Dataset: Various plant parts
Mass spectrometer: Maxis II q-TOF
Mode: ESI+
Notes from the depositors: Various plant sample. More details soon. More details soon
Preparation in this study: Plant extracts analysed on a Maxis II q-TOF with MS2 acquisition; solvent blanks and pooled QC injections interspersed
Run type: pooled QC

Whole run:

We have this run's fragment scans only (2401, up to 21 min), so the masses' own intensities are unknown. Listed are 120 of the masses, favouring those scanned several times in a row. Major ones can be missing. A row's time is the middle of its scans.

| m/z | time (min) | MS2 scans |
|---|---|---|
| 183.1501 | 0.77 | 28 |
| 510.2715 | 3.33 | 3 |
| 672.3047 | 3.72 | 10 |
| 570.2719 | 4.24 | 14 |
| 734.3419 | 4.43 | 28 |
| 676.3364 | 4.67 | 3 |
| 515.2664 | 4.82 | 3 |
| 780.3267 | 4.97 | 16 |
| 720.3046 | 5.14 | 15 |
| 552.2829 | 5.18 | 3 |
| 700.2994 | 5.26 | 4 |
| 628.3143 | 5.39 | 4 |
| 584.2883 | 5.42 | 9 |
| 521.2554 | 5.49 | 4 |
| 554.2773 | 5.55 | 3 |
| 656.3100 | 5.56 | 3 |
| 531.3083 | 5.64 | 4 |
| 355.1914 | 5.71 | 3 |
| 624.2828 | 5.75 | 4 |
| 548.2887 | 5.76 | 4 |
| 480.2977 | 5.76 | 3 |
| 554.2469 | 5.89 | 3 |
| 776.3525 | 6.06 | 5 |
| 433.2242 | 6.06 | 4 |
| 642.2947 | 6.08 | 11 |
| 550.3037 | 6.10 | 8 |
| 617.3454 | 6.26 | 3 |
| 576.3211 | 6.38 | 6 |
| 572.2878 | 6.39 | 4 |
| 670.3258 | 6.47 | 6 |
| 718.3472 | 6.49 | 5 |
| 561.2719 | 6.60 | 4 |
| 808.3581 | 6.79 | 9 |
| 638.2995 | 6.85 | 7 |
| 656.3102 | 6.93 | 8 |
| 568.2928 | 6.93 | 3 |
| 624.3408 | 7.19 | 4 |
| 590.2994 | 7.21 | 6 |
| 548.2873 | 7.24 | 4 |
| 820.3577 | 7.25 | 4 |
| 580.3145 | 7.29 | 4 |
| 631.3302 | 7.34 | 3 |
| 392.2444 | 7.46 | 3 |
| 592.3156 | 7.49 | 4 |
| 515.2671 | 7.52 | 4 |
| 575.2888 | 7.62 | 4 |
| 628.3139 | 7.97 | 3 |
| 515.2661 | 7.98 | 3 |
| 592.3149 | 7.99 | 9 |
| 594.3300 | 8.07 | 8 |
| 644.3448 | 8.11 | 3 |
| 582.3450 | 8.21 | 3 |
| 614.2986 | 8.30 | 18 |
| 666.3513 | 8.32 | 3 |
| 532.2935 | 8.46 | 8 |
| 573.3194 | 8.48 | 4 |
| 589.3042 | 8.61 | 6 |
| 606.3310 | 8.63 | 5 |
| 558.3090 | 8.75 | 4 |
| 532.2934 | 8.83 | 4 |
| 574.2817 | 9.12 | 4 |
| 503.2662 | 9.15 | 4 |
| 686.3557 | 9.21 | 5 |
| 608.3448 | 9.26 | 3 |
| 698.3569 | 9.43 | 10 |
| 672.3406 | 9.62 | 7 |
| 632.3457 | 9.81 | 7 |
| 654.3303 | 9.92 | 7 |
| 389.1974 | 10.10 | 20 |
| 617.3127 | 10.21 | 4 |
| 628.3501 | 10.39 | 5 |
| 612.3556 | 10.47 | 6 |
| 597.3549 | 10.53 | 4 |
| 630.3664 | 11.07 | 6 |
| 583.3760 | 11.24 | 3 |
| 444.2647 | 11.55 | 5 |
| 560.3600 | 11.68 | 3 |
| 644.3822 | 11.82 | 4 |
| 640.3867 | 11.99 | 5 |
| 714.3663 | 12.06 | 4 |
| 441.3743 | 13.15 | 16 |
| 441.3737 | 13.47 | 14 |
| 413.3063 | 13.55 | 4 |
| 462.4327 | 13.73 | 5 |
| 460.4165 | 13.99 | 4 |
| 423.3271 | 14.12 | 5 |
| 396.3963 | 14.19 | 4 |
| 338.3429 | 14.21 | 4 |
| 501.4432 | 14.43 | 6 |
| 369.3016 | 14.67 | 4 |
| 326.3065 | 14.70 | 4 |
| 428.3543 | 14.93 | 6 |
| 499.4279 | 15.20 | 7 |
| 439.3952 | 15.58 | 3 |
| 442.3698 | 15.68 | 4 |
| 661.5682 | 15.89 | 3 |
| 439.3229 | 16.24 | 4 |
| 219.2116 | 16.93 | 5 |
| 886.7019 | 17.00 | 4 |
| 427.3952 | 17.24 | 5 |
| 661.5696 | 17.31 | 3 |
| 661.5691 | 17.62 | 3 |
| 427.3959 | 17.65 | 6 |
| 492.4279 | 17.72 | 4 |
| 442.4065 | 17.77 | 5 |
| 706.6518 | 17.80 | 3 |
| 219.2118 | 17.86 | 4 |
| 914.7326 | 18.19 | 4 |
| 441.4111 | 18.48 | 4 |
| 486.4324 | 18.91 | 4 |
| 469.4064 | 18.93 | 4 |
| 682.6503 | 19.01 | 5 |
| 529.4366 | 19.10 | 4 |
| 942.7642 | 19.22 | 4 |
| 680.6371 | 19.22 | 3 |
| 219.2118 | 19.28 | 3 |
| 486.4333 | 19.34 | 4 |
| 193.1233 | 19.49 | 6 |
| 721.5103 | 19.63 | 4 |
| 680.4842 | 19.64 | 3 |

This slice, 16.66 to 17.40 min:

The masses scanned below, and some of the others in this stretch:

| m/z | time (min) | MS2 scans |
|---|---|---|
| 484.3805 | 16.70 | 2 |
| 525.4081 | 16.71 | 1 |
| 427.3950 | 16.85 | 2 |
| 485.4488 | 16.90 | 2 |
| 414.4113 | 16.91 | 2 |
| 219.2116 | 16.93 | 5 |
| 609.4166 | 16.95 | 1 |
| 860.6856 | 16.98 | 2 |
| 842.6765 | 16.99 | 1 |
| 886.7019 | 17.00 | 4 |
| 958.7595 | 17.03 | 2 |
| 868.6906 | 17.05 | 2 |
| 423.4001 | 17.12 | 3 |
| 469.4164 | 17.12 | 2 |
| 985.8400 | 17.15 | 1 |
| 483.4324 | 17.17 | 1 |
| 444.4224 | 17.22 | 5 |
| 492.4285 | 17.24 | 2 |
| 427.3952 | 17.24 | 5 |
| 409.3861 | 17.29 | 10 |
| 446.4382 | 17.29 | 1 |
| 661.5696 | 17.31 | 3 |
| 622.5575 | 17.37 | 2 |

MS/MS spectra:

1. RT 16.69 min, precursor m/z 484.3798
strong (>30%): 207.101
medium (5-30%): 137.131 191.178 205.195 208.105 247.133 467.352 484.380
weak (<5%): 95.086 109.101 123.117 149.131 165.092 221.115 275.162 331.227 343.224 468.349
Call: [M+NH4]+ of C31H46O3; a weak lead is CC(=O)Oc1c(C)c(C)c2c(c1C)CCC(C)(CCC=C(C)CCC=C(C)CCC=C(C)C)O2 or something close to it.
Peak assignments:
- 137.131 C10H17+
- 149.131 C11H17+
- 191.178 C14H23+
- 205.195 C15H25+
- 207.101 C12H15O3+
- 221.115 C13H17O3+
- 247.133 C15H19O3+
- 331.227 C21H31O3+
- 467.352 C31H47O3+
- 468.349 C30H46NO3+
- 484.380 precursor
Ranked candidates for C31H46O3 [M+NH4]+:
- 0.48 CC(=O)Oc1c(C)c(C)c2c(c1C)CCC(C)(CCC=C(C)CCC=C(C)CCC=C(C)C)O2
- 0.05 CC(=O)Oc1c(C)c(C)c(O)c(CC=C(C)CCC=C(C)CCC=C(C)CCC=C(C)C)c1C
- 0.03 CC(C)=CCCC(C)=CCCC(C)=CCCC1(C)CCc2cc(OC(=O)C(C)C)cc(C)c2O1
- 0.44 none of these

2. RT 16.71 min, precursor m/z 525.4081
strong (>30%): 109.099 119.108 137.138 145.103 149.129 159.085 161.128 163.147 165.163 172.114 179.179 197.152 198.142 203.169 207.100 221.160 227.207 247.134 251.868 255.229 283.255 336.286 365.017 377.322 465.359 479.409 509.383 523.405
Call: Best ion formula, uncertain: C33H53N2O3+. Another ion of the same compound would help confirm this.
Peak assignments:
- 119.108 C6H15O2+
- 145.103 C11H13+
- 149.129 C6H17N2O2+
- 161.128 C7H17N2O2+
- 163.147 C12H19+
- 165.163 C12H21+
- 179.179 C13H23+
- 197.152 C12H21O2+
- 207.100 C12H15O3+
- 247.134 C15H19O3+
- 255.229 C16H31O2+
- 336.286 C21H38NO2+
- 377.322 C28H41+

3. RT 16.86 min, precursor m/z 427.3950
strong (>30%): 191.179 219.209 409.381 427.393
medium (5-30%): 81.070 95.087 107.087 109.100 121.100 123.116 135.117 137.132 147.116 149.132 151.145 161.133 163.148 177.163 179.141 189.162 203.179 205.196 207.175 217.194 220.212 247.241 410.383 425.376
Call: Composition C30H51O+; not identified further. A better scan would help confirm this.
Peak assignments:
- 81.070 C6H9+
- 95.087 C7H11+
- 107.087 C8H11+
- 109.100 C8H13+
- 121.100 C9H13+
- 123.116 C9H15+
- 135.117 C10H15+
- 137.132 C10H17+
- 147.116 C11H15+
- 149.132 C11H17+
- 161.133 C12H17+
- 163.148 C12H19+
- 177.163 C13H21+
- 179.141 C12H19O+
- 189.162 C14H21+
- 191.179 C14H23+
- 203.179 C15H23+
- 205.196 C15H25+
- 207.175 C14H23O+
- 217.194 C16H25+
- 219.209 C16H27+
- 247.241 C18H31+
- 409.381 C30H49+
- 427.393 precursor

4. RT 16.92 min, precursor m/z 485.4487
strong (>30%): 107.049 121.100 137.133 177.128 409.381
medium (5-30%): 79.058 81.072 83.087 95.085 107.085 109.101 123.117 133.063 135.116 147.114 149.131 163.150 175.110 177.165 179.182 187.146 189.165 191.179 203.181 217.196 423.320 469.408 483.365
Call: Best ion formula, uncertain: C32H57N2O+. Another ion of the same compound would help confirm this.
Peak assignments:
- 81.072 C6H9+
- 83.087 C6H11+
- 95.085 C7H11+
- 107.049 C7H7O+
- 107.085 C8H11+
- 109.101 C8H13+
- 121.100 C9H13+
- 123.117 C9H15+
- 133.063 C9H9O+
- 135.116 C10H15+
- 137.133 C10H17+
- 149.131 C11H17+
- 163.150 C12H19+
- 175.110 C12H15O+
- 177.128 C12H17O+
- 177.165 C13H21+
- 187.146 C14H19+
- 189.165 C14H21+
- 191.179 C14H23+
- 203.181 C15H23+
- 217.196 C16H25+
- 409.381 C30H49+

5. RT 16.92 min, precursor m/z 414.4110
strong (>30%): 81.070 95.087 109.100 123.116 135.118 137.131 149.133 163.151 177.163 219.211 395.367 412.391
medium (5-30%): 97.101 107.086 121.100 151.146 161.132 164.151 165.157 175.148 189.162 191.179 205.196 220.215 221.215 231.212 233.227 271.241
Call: Composition C29H52N+; not identified further.
Peak assignments:
- 81.070 C6H9+
- 95.087 C7H11+
- 97.101 C7H13+
- 107.086 C8H11+
- 109.100 C8H13+
- 121.100 C9H13+
- 123.116 C9H15+
- 135.118 C10H15+
- 137.131 C10H17+
- 149.133 C11H17+
- 161.132 C12H17+
- 175.148 C13H19+
- 177.163 C13H21+
- 189.162 C14H21+
- 191.179 C14H23+
- 205.196 C15H25+
- 219.211 C16H27+
- 231.212 C17H27+
- 233.227 C17H29+
- 271.241 C20H31+

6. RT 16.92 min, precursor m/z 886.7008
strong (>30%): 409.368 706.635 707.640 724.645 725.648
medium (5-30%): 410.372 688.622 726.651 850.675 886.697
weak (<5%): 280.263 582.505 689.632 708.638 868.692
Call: Likely the lipid HexCer 44:2;O5 (C50H95NO11, [M+H]+). A better scan would help confirm this.
Peak assignments:
- 280.263 C18H34NO+
- 409.368 C26H49O3+
- 582.505 C35H68NO5+
- 688.622 C44H82NO4+
- 706.635 C44H84NO5+
- 724.645 C44H86NO6+
- 850.675 C50H92NO9+
- 868.692 C50H94NO10+
- 886.697 precursor

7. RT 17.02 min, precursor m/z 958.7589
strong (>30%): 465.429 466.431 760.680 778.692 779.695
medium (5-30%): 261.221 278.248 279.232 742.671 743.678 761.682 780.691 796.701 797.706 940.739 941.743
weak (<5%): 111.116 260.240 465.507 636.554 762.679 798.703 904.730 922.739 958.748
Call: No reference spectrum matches. No formula scored well. Neutral losses: H2O to 940.739, C6H10O5 to 796.701, C6H12O6 to 778.692.

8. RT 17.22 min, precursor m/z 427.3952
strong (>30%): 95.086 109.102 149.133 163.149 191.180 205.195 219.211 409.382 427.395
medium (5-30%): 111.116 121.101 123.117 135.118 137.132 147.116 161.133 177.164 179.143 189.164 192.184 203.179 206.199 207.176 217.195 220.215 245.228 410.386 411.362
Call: Best ion formula, uncertain: C30H51O+. A better scan would help confirm this.
Peak assignments:
- 95.086 C7H11+
- 109.102 C8H13+
- 111.116 C8H15+
- 121.101 C9H13+
- 123.117 C9H15+
- 135.118 C10H15+
- 137.132 C10H17+
- 147.116 C11H15+
- 149.133 C11H17+
- 161.133 C12H17+
- 163.149 C12H19+
- 177.164 C13H21+
- 179.143 C12H19O+
- 189.164 C14H21+
- 191.180 C14H23+
- 203.179 C15H23+
- 205.195 C15H25+
- 207.176 C14H23O+
- 217.195 C16H25+
- 219.211 C16H27+
- 245.228 C18H29+
- 409.382 C30H49+
- 411.362 C29H47O+
- 427.395 precursor

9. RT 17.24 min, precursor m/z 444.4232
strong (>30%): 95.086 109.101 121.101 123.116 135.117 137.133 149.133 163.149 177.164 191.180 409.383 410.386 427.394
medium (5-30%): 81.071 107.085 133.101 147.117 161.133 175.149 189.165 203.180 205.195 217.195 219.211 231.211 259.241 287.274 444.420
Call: C30H54NO+; most likely C30H50O as [M+NH4]+. No structure assigned.
Peak assignments:
- 81.071 C6H9+
- 95.086 C7H11+
- 107.085 C8H11+
- 109.101 C8H13+
- 121.101 C9H13+
- 123.116 C9H15+
- 133.101 C10H13+
- 135.117 C10H15+
- 137.133 C10H17+
- 147.117 C11H15+
- 149.133 C11H17+
- 161.133 C12H17+
- 163.149 C12H19+
- 175.149 C13H19+
- 177.164 C13H21+
- 189.165 C14H21+
- 191.180 C14H23+
- 203.180 C15H23+
- 205.195 C15H25+
- 217.195 C16H25+
- 219.211 C16H27+
- 231.211 C17H27+
- 259.241 C19H31+
- 287.274 C21H35+
- 409.383 C30H49+
- 427.394 C30H51O+
- 444.420 precursor

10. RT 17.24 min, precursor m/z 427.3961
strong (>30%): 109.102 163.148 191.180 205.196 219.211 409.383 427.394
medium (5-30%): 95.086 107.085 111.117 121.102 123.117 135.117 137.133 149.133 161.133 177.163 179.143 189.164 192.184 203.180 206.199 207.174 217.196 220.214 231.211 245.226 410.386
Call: Best ion formula, uncertain: C30H51O+. A better scan would help confirm this.
Peak assignments:
- 95.086 C7H11+
- 107.085 C8H11+
- 109.102 C8H13+
- 111.117 C8H15+
- 121.102 C9H13+
- 123.117 C9H15+
- 135.117 C10H15+
- 137.133 C10H17+
- 149.133 C11H17+
- 161.133 C12H17+
- 163.148 C12H19+
- 177.163 C13H21+
- 179.143 C12H19O+
- 189.164 C14H21+
- 191.180 C14H23+
- 203.180 C15H23+
- 205.196 C15H25+
- 207.174 C14H23O+
- 217.196 C16H25+
- 219.211 C16H27+
- 231.211 C17H27+
- 245.226 C18H29+
- 409.383 C30H49+
- 427.394 precursor

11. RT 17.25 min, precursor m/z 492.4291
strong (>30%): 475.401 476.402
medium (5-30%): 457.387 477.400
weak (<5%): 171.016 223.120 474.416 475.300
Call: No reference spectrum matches. Formula candidates: C27H58NO6+ 0.49. Neutral losses: NH3 to 475.401.

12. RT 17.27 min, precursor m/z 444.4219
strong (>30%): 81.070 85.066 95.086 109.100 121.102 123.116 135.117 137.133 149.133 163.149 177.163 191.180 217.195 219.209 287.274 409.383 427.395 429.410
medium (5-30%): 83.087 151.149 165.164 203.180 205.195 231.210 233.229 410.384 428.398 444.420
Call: C30H54NO+; most likely C30H50O as [M+NH4]+. No structure assigned.
Peak assignments:
- 81.070 C6H9+
- 83.087 C6H11+
- 85.066 C5H9O+
- 95.086 C7H11+
- 109.100 C8H13+
- 121.102 C9H13+
- 123.116 C9H15+
- 135.117 C10H15+
- 137.133 C10H17+
- 149.133 C11H17+
- 151.149 C11H19+
- 163.149 C12H19+
- 165.164 C12H21+
- 177.163 C13H21+
- 191.180 C14H23+
- 203.180 C15H23+
- 205.195 C15H25+
- 217.195 C16H25+
- 219.209 C16H27+
- 231.210 C17H27+
- 287.274 C21H35+
- 409.383 C30H49+
- 427.395 C30H51O+
- 444.420 precursor

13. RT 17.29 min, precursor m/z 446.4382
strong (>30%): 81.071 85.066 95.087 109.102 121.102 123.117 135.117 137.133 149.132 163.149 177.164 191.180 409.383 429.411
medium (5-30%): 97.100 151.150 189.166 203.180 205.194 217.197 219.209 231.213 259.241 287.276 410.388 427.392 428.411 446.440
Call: C30H56NO+; most likely C30H52O as [M+NH4]+. No structure assigned. A better scan would help confirm this.
Peak assignments:
- 81.071 C6H9+
- 85.066 C5H9O+
- 95.087 C7H11+
- 97.100 C7H13+
- 109.102 C8H13+
- 121.102 C9H13+
- 123.117 C9H15+
- 135.117 C10H15+
- 137.133 C10H17+
- 149.132 C11H17+
- 163.149 C12H19+
- 177.164 C13H21+
- 191.180 C14H23+
- 203.180 C15H23+
- 205.194 C15H25+
- 217.197 C16H25+
- 219.209 C16H27+
- 231.213 C17H27+
- 259.241 C19H31+
- 287.276 C21H35+
- 429.411 C30H53O+

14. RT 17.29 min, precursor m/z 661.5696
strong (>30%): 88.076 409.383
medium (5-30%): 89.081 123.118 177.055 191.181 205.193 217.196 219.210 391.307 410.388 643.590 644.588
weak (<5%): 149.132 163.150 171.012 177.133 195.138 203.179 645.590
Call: Best ion formula, uncertain: C37H77N2O7+. Another ion of the same compound would help confirm this.
Peak assignments:
- 88.076 C4H10NO+
- 123.118 C9H15+
- 177.055 C10H9O3+
- 191.181 C14H23+
- 195.138 C12H19O2+
- 205.193 C15H25+
- 217.196 C16H25+
- 219.210 C16H27+
- 391.307 C21H43O6+

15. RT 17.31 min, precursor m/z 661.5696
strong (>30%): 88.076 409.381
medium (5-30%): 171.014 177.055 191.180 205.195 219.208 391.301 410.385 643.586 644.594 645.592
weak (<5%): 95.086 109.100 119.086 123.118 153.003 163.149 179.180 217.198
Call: Best ion formula, uncertain: C37H77N2O7+. Another ion of the same compound would help confirm this.
Peak assignments:
- 88.076 C4H10NO+
- 109.100 C8H13+
- 119.086 C9H11+
- 177.055 C10H9O3+
- 191.180 C14H23+
- 205.195 C15H25+
- 391.301 C21H43O6+

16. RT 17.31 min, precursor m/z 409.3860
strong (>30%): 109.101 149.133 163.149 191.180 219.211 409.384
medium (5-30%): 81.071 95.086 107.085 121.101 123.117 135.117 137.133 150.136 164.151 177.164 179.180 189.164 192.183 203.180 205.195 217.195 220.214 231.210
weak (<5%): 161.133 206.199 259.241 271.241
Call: Best ion formula, uncertain: C30H49+. A better scan would help confirm this.
Peak assignments:
- 81.071 C6H9+
- 95.086 C7H11+
- 107.085 C8H11+
- 109.101 C8H13+
- 121.101 C9H13+
- 123.117 C9H15+
- 135.117 C10H15+
- 137.133 C10H17+
- 149.133 C11H17+
- 161.133 C12H17+
- 163.149 C12H19+
- 177.164 C13H21+
- 179.180 C13H23+
- 189.164 C14H21+
- 191.180 C14H23+
- 203.180 C15H23+
- 205.195 C15H25+
- 217.195 C16H25+
- 219.211 C16H27+
- 231.210 C17H27+
- 259.241 C19H31+
- 271.241 C20H31+
- 409.384 precursor

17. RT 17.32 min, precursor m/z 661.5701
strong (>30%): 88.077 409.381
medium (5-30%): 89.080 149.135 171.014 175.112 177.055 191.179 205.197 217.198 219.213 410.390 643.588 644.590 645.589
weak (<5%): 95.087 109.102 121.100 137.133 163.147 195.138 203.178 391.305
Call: Best ion formula, uncertain: C37H77N2O7+. Another ion of the same compound would help confirm this.
Peak assignments:
- 88.077 C4H10NO+
- 95.087 C7H11+
- 137.133 C10H17+
- 175.112 C12H15O+
- 177.055 C10H9O3+
- 191.179 C14H23+
- 391.305 C21H43O6+

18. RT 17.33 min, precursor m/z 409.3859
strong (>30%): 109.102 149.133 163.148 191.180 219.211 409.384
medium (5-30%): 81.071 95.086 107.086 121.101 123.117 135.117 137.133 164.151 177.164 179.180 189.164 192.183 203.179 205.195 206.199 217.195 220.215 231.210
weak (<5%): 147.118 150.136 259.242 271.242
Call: Best ion formula, uncertain: C30H49+. A better scan would help confirm this.
Peak assignments:
- 81.071 C6H9+
- 95.086 C7H11+
- 107.086 C8H11+
- 109.102 C8H13+
- 121.101 C9H13+
- 123.117 C9H15+
- 135.117 C10H15+
- 137.133 C10H17+
- 147.118 C11H15+
- 149.133 C11H17+
- 163.148 C12H19+
- 177.164 C13H21+
- 179.180 C13H23+
- 189.164 C14H21+
- 191.180 C14H23+
- 203.179 C15H23+
- 205.195 C15H25+
- 217.195 C16H25+
- 219.211 C16H27+
- 231.210 C17H27+
- 259.242 C19H31+
- 271.242 C20H31+
- 409.384 precursor

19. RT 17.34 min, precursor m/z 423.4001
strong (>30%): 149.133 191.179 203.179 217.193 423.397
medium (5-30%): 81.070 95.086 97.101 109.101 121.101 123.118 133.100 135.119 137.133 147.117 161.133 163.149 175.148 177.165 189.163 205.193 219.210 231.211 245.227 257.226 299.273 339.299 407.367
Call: Best ion formula, uncertain: C31H51+. A better scan would help confirm this.
Peak assignments:
- 81.070 C6H9+
- 95.086 C7H11+
- 97.101 C7H13+
- 109.101 C8H13+
- 121.101 C9H13+
- 123.118 C9H15+
- 133.100 C10H13+
- 137.133 C10H17+
- 147.117 C11H15+
- 149.133 C11H17+
- 161.133 C12H17+
- 163.149 C12H19+
- 175.148 C13H19+
- 177.165 C13H21+
- 189.163 C14H21+
- 191.179 C14H23+
- 203.179 C15H23+
- 205.193 C15H25+
- 217.193 C16H25+
- 219.210 C16H27+
- 231.211 C17H27+
- 245.227 C18H29+
- 257.226 C19H29+
- 299.273 C22H35+
- 407.367 C30H47+
- 423.397 precursor

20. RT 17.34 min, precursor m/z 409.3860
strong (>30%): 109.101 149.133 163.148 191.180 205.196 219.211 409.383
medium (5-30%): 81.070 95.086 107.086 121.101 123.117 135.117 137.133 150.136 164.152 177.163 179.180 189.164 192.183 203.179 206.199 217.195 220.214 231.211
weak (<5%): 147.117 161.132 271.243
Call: Best ion formula, uncertain: C30H49+. A better scan would help confirm this.
Peak assignments:
- 81.070 C6H9+
- 95.086 C7H11+
- 107.086 C8H11+
- 109.101 C8H13+
- 121.101 C9H13+
- 123.117 C9H15+
- 135.117 C10H15+
- 137.133 C10H17+
- 147.117 C11H15+
- 149.133 C11H17+
- 161.132 C12H17+
- 163.148 C12H19+
- 177.163 C13H21+
- 179.180 C13H23+
- 189.164 C14H21+
- 191.180 C14H23+
- 203.179 C15H23+
- 205.196 C15H25+
- 217.195 C16H25+
- 219.211 C16H27+
- 231.211 C17H27+
- 271.243 C20H31+
- 409.383 precursor

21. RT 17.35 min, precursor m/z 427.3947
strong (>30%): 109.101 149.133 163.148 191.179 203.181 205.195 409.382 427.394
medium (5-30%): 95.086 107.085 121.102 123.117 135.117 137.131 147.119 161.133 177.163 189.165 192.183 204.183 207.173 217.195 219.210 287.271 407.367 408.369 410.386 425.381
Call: Composition C30H51O+; not identified further. A better scan would help confirm this.
Peak assignments:
- 95.086 C7H11+
- 107.085 C8H11+
- 109.101 C8H13+
- 121.102 C9H13+
- 123.117 C9H15+
- 135.117 C10H15+
- 137.131 C10H17+
- 149.133 C11H17+
- 161.133 C12H17+
- 163.148 C12H19+
- 177.163 C13H21+
- 189.165 C14H21+
- 191.179 C14H23+
- 203.181 C15H23+
- 205.195 C15H25+
- 207.173 C14H23O+
- 217.195 C16H25+
- 219.210 C16H27+
- 287.271 C21H35+
- 409.382 C30H49+
- 427.394 precursor

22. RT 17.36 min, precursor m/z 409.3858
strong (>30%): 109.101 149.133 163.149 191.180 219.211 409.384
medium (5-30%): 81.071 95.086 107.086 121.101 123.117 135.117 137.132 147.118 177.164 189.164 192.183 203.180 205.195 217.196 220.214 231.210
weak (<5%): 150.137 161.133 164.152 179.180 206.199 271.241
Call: Best ion formula, uncertain: C30H49+. A better scan would help confirm this.
Peak assignments:
- 81.071 C6H9+
- 95.086 C7H11+
- 107.086 C8H11+
- 109.101 C8H13+
- 121.101 C9H13+
- 123.117 C9H15+
- 135.117 C10H15+
- 137.132 C10H17+
- 147.118 C11H15+
- 149.133 C11H17+
- 161.133 C12H17+
- 163.149 C12H19+
- 177.164 C13H21+
- 179.180 C13H23+
- 189.164 C14H21+
- 191.180 C14H23+
- 203.180 C15H23+
- 205.195 C15H25+
- 217.196 C16H25+
- 219.211 C16H27+
- 231.210 C17H27+
- 271.241 C20H31+
- 409.384 precursor

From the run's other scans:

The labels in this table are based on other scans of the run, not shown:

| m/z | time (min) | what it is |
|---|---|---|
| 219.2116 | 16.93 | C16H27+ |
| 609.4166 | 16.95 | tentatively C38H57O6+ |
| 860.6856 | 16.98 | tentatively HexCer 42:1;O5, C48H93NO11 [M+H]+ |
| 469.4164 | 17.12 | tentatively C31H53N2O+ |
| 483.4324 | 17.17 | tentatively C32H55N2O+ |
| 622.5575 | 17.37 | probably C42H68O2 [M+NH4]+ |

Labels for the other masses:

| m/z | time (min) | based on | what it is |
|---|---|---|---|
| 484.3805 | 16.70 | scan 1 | tentatively CC(=O)Oc1c(C)c(C)c2c(c1C)CCC(C)(CCC=C(C)CCC=C(C)CCC=C(C)C)O2 or an isomer, C31H46O3 [M+NH4]+ |
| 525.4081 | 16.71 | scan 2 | tentatively C33H53N2O3+ |
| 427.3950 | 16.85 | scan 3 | probably C30H51O+ |
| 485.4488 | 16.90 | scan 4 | tentatively C32H57N2O+ |
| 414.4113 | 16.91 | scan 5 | C29H52N+ |
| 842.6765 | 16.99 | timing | probably [M+H-H2O]+ of the molecule that gives 860.6856 (tentatively HexCer 42:1;O5) |
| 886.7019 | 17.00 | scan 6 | likely HexCer 44:2;O5, C50H95NO11 [M+H]+ |
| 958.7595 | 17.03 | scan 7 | unlabelled |
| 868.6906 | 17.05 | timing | probably [M+H-H2O]+ of the molecule that gives 886.7019 (likely HexCer 44:2;O5) |
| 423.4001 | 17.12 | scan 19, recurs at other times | tentatively C31H51+ (perhaps background, or a peak's tail) |
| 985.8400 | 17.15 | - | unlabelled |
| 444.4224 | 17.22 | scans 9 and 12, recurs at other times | probably C30H50O [M+NH4]+ (perhaps background, or a peak's tail) |
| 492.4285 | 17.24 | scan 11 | unlabelled |
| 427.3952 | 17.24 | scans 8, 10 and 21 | tentatively C30H51O+ |
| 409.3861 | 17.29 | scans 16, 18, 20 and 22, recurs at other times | tentatively C30H49+ (perhaps background, or a peak's tail) |
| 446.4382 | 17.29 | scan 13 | probably C30H52O [M+NH4]+ |
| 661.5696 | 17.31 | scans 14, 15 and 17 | tentatively C37H77N2O7+ |

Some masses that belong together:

- At 16.98 min, 2 masses probably come from one molecule, tentatively HexCer 42:1;O5 (C48H93NO11): 860.6856 [M+H]+ and 842.6765 [M+H-H2O]+.
- At 17.00 min, 2 masses probably come from one molecule, likely HexCer 44:2;O5 (C50H95NO11): 886.7019 [M+H]+ and 868.6906 [M+H-H2O]+.